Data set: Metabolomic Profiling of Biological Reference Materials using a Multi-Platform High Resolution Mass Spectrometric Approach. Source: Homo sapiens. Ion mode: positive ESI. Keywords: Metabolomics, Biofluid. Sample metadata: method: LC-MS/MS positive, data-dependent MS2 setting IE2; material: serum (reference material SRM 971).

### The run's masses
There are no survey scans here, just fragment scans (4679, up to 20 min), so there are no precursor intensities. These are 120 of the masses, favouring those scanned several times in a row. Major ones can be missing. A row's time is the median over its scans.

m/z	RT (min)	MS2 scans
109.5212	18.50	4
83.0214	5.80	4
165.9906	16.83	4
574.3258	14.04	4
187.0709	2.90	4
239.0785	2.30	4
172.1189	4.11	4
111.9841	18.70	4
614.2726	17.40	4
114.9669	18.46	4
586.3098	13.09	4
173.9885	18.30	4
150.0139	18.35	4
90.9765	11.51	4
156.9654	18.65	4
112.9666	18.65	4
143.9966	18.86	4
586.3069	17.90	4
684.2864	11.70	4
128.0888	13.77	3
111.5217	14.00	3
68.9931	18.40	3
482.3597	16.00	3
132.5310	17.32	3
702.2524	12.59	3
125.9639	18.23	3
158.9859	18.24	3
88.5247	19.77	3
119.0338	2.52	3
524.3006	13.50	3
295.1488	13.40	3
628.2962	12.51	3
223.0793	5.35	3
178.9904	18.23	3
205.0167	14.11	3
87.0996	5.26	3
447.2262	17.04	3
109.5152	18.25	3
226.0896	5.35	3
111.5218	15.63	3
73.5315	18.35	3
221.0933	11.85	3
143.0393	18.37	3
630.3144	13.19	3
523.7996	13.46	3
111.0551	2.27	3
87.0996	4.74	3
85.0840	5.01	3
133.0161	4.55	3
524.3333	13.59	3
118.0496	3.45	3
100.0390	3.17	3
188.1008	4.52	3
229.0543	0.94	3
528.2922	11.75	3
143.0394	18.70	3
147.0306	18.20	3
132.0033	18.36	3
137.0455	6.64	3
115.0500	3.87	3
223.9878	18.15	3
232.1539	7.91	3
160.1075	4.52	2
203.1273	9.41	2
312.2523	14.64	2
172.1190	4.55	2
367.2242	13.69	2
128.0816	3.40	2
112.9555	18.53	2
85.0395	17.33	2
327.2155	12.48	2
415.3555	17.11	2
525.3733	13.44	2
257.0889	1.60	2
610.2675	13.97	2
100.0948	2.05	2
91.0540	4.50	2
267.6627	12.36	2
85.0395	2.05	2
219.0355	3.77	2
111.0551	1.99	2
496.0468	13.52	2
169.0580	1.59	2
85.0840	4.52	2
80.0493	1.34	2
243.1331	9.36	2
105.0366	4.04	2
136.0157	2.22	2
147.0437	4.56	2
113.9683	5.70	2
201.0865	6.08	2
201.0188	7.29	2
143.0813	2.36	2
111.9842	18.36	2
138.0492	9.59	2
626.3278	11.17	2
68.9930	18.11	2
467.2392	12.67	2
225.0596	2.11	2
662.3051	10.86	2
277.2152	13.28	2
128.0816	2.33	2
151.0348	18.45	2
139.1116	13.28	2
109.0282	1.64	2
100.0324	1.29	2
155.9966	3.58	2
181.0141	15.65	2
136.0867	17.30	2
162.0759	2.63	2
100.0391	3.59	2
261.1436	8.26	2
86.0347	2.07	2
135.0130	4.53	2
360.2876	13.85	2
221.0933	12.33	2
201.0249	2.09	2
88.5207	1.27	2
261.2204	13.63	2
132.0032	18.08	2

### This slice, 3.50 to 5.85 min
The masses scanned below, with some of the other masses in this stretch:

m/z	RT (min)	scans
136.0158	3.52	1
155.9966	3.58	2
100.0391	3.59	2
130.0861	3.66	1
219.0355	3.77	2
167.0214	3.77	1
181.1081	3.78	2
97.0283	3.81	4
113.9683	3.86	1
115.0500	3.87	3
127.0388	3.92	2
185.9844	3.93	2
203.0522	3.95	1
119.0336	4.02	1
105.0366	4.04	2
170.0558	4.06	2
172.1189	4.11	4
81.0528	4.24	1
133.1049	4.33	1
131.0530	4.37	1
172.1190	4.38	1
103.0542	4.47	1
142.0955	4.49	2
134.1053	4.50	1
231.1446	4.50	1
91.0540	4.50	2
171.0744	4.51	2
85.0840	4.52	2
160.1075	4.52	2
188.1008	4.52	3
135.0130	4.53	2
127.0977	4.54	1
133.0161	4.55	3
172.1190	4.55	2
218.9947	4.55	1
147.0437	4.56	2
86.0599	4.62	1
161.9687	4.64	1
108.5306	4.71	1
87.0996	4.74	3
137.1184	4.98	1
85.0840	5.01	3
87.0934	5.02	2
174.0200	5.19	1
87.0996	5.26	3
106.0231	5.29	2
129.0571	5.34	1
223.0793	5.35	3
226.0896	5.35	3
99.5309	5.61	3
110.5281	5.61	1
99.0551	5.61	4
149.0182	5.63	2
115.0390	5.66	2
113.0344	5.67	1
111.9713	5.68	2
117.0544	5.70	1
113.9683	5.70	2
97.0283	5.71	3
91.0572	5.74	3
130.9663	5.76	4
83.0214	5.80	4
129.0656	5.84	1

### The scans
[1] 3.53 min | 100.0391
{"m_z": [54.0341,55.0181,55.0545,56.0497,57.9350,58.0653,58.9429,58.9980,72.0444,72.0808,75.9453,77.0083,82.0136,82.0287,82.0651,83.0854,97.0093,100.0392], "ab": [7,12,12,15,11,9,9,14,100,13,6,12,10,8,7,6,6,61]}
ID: Ion formula C4H6NO2+; adduct and structure open. Estimated probability 1.00.
Possible structures for C4H5NO2 [M+H]+ (probability):
  Succinimide, O=C1CCC(=O)N1, p=0.11
  other, p=0.89

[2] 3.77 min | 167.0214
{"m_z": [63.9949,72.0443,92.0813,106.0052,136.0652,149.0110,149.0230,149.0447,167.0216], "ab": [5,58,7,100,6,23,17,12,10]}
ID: Neutral losses: H2O to 149.0110. Best ion formula, uncertain: C4H8ClN2O3+. Estimated probability 0.66.
Possible structures for C4H7ClN2O3 [M+H]+ (probability):
  O=C(O)CCNC(=O)NCl (in silico), p=0.12
  other, p=0.88

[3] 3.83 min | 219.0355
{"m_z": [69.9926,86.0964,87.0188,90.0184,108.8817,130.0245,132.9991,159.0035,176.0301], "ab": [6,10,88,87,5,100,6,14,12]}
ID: Assigned product ions: 130.0245 C3H4N3O3+, 90.0184 C2H4NO3+, 87.0188 C2H3N2O2+. C5H7N4O6+; most likely C5H6N4O6 as [M+H]+. No structure assigned. Estimated probability 0.84.
Possible structures for C5H6N4O6 [M+H]+ (probability):
  NC(=O)NC(=O)NC(=O)NC(=O)C(=O)O (in silico), p=0.14
  other, p=0.86

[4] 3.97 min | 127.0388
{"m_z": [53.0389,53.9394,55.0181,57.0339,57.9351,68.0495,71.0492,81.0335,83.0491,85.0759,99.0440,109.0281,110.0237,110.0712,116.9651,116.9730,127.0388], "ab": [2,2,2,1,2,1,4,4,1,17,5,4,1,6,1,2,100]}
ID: Neutral losses: H2O to 109.0281, CO to 99.0440, CH2O2 to 81.0335, C2H2O3 to 53.0389. Fragments: 109.0281 C6H5O2+, 99.0440 C5H7O2+, 81.0335 C5H5O+, 71.0492 C4H7O+. Ion formula C6H7O3+; adduct and structure open.

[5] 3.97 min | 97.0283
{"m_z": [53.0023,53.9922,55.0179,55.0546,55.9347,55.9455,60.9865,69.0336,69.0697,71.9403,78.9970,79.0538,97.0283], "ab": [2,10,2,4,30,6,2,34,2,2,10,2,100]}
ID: Neutral losses: CO to 69.0336. Fragments: 69.0336 C4H5O+, 55.0179 C3H3O+, 53.0023 C3HO+. Best ion formula, uncertain: C5H5O2+.

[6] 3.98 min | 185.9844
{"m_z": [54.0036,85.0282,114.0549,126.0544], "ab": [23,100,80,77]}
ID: Probably not a sample metabolite as such: iron adduct ion, FeC5H8NO3+. This scan alone may not settle the call. Estimated probability 0.89.

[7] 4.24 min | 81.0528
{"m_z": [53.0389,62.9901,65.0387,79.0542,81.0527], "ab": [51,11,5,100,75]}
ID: Unknown.

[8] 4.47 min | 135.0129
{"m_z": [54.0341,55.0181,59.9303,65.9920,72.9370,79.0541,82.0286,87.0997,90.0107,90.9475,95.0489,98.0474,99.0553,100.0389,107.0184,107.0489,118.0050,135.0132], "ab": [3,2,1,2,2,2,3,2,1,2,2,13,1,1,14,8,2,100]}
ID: Neutral losses: CO to 107.0184. Small ions: 55.0181 C3H3O+.

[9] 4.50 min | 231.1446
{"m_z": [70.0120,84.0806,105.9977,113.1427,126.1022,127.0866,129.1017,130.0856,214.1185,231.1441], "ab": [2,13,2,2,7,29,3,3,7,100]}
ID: C9H19N4O3+; most likely C9H18N4O3 as [M+H]+. No structure assigned. Estimated probability 0.78.
Possible structures for C9H18N4O3 [M+H]+ (probability):
  2-acetamido-6-(diaminomethylideneamino)hexanoic acid, CC(=O)NC(CCCCN=C(N)N)C(=O)O, p=0.19
  other, p=0.81

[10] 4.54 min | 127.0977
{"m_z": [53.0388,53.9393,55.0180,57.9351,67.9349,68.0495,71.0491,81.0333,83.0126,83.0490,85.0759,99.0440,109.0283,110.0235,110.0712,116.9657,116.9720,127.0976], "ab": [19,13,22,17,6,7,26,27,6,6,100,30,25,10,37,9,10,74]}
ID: Neutral losses: NH3 to 110.0712. Assigned product ions: 110.0712 C5H8N3+, 85.0759 C4H9N2+. C5H11N4+; most likely C5H10N4 as [M+H]+. No structure assigned.

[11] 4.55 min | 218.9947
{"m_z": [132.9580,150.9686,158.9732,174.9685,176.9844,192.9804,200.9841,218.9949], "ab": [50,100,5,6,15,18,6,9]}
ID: Likely inorganic or metal-containing ion. Estimated probability 0.80.

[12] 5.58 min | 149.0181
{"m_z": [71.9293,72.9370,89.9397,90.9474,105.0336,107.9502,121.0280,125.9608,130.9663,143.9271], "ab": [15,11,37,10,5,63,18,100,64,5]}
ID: Likely inorganic or metal-containing ion. Estimated probability 0.80.

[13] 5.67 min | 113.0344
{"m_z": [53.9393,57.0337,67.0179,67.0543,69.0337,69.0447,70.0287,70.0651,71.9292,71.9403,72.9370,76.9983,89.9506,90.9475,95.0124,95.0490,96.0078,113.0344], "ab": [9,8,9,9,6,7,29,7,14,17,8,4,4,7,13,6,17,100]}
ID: Neutral losses: NH3 to 96.0078, HNCO to 70.0287, CO2 to 69.0447. C4H5N2O2+; most likely C4H4N2O2 as [M+H]+. No structure assigned.

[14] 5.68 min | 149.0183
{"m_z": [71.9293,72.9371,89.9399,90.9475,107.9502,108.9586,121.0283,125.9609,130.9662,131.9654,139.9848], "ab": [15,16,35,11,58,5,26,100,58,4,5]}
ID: Likely inorganic or metal-containing ion. Estimated probability 0.80.

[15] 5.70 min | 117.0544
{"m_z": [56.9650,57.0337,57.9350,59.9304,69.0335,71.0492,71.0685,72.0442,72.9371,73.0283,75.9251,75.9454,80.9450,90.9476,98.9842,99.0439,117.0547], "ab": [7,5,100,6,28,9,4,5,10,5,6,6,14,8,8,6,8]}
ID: C5H9O3+; most likely C5H8O3 as [M+H]+. No structure assigned.

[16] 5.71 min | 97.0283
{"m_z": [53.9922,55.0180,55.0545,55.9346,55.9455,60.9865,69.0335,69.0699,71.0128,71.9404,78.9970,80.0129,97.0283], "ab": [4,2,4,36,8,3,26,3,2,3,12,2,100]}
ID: Neutral losses: CO to 69.0335. Assigned ions: 71.0128 C3H3O2+, 69.0335 C4H5O+, 55.0180 C3H3O+. Best ion formula, uncertain: C5H5O2+.

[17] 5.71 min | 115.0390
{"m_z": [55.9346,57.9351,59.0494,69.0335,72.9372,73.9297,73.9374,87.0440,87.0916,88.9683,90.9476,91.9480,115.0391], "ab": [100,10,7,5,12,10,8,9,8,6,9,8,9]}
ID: Ion formula C5H7O3+; adduct and structure open. This scan alone may not settle the call. Much of the strong signal is not assigned to this ion.

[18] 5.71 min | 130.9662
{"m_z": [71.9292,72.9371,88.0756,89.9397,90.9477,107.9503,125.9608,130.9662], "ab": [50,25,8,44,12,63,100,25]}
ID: Likely inorganic or metal-containing ion. Estimated probability 0.80.

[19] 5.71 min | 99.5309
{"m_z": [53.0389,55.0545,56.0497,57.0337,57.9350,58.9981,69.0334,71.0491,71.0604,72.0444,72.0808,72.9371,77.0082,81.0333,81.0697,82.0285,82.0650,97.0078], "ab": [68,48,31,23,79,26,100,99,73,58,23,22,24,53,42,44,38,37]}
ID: Unassigned.

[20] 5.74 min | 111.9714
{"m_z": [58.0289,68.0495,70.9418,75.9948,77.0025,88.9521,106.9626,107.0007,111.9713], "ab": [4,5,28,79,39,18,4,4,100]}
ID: Neutral losses: HCl to 75.9948.

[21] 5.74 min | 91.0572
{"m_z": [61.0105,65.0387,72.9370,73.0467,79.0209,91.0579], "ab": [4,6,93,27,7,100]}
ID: Neutral losses: H2O to 73.0467.

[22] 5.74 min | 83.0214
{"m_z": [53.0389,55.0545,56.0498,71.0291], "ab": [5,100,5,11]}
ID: CH4N2NaO+; most likely CH4N2O as [M+Na]+. No structure assigned.

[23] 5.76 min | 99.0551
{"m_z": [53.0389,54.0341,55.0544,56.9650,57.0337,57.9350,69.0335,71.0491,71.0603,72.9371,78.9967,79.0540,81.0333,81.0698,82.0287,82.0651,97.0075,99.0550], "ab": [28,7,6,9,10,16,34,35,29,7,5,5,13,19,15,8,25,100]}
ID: Neutral losses: NH3 to 82.0287, CO to 71.0603, CH3NO to 54.0341. Ion formula C4H7N2O+; adduct and structure open.

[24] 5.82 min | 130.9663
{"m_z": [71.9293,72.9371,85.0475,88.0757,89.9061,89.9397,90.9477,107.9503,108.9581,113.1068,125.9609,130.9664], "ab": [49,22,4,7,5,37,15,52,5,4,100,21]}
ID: Likely inorganic or metal-containing ion. Estimated probability 0.80.

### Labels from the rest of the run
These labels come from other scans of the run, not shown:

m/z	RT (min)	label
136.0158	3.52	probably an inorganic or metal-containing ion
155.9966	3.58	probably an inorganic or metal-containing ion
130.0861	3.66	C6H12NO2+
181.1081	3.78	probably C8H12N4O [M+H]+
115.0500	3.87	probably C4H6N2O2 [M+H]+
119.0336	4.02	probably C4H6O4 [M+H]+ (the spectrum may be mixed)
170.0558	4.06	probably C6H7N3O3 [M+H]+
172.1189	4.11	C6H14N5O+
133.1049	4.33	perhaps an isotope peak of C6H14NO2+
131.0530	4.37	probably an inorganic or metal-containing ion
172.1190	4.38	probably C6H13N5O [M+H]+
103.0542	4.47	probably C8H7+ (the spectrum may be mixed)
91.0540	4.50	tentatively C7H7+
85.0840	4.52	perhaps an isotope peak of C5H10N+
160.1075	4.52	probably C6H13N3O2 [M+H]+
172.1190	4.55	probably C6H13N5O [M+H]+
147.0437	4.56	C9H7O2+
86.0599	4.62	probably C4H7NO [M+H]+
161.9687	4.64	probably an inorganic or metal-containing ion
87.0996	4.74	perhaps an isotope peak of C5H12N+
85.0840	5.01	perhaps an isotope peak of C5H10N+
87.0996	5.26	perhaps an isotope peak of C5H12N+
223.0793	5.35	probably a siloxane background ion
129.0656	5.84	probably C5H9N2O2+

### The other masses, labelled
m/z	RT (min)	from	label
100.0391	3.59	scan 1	C4H6NO2+
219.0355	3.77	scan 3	probably C5H6N4O6 [M+H]+
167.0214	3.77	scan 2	tentatively C4H8ClN2O3+
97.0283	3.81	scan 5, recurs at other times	tentatively C5H5O2+ (perhaps background, or a peak's tail)
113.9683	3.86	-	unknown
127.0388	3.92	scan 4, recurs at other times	probably C6H7O3+ (perhaps background, or a peak's tail)
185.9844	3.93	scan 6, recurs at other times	probably an iron adduct ion (perhaps background, or a peak's tail)
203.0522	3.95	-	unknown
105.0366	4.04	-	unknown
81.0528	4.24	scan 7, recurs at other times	unknown (perhaps background, or a peak's tail)
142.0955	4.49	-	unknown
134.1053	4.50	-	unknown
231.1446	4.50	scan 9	probably C9H18N4O3 [M+H]+
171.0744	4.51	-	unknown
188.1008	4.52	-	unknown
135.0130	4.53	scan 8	unknown
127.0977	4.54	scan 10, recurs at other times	probably C5H10N4 [M+H]+ (perhaps background, or a peak's tail)
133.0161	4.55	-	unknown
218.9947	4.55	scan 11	probably an inorganic or metal-containing ion
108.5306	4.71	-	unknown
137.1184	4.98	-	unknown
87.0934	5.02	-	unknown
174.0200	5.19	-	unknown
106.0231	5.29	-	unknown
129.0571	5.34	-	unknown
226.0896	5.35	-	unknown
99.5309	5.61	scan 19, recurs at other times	unknown (perhaps background, or a peak's tail)
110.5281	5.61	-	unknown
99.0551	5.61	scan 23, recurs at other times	probably C4H7N2O+ (perhaps background, or a peak's tail)
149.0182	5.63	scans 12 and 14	probably an inorganic or metal-containing ion
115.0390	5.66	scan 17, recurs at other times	probably C5H7O3+ (the spectrum may be mixed) (perhaps background, or a peak's tail)
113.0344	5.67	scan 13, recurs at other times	probably C4H4N2O2 [M+H]+ (perhaps background, or a peak's tail)
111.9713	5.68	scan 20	unknown
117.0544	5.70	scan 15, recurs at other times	probably C5H8O3 [M+H]+ (perhaps background, or a peak's tail)
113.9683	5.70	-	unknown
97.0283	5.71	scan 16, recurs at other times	tentatively C5H5O2+ (perhaps background, or a peak's tail)
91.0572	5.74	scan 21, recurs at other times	unknown (perhaps background, or a peak's tail)
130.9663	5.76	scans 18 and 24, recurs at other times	probably an inorganic or metal-containing ion (perhaps background, or a peak's tail)
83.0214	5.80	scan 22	probably CH4N2O [M+Na]+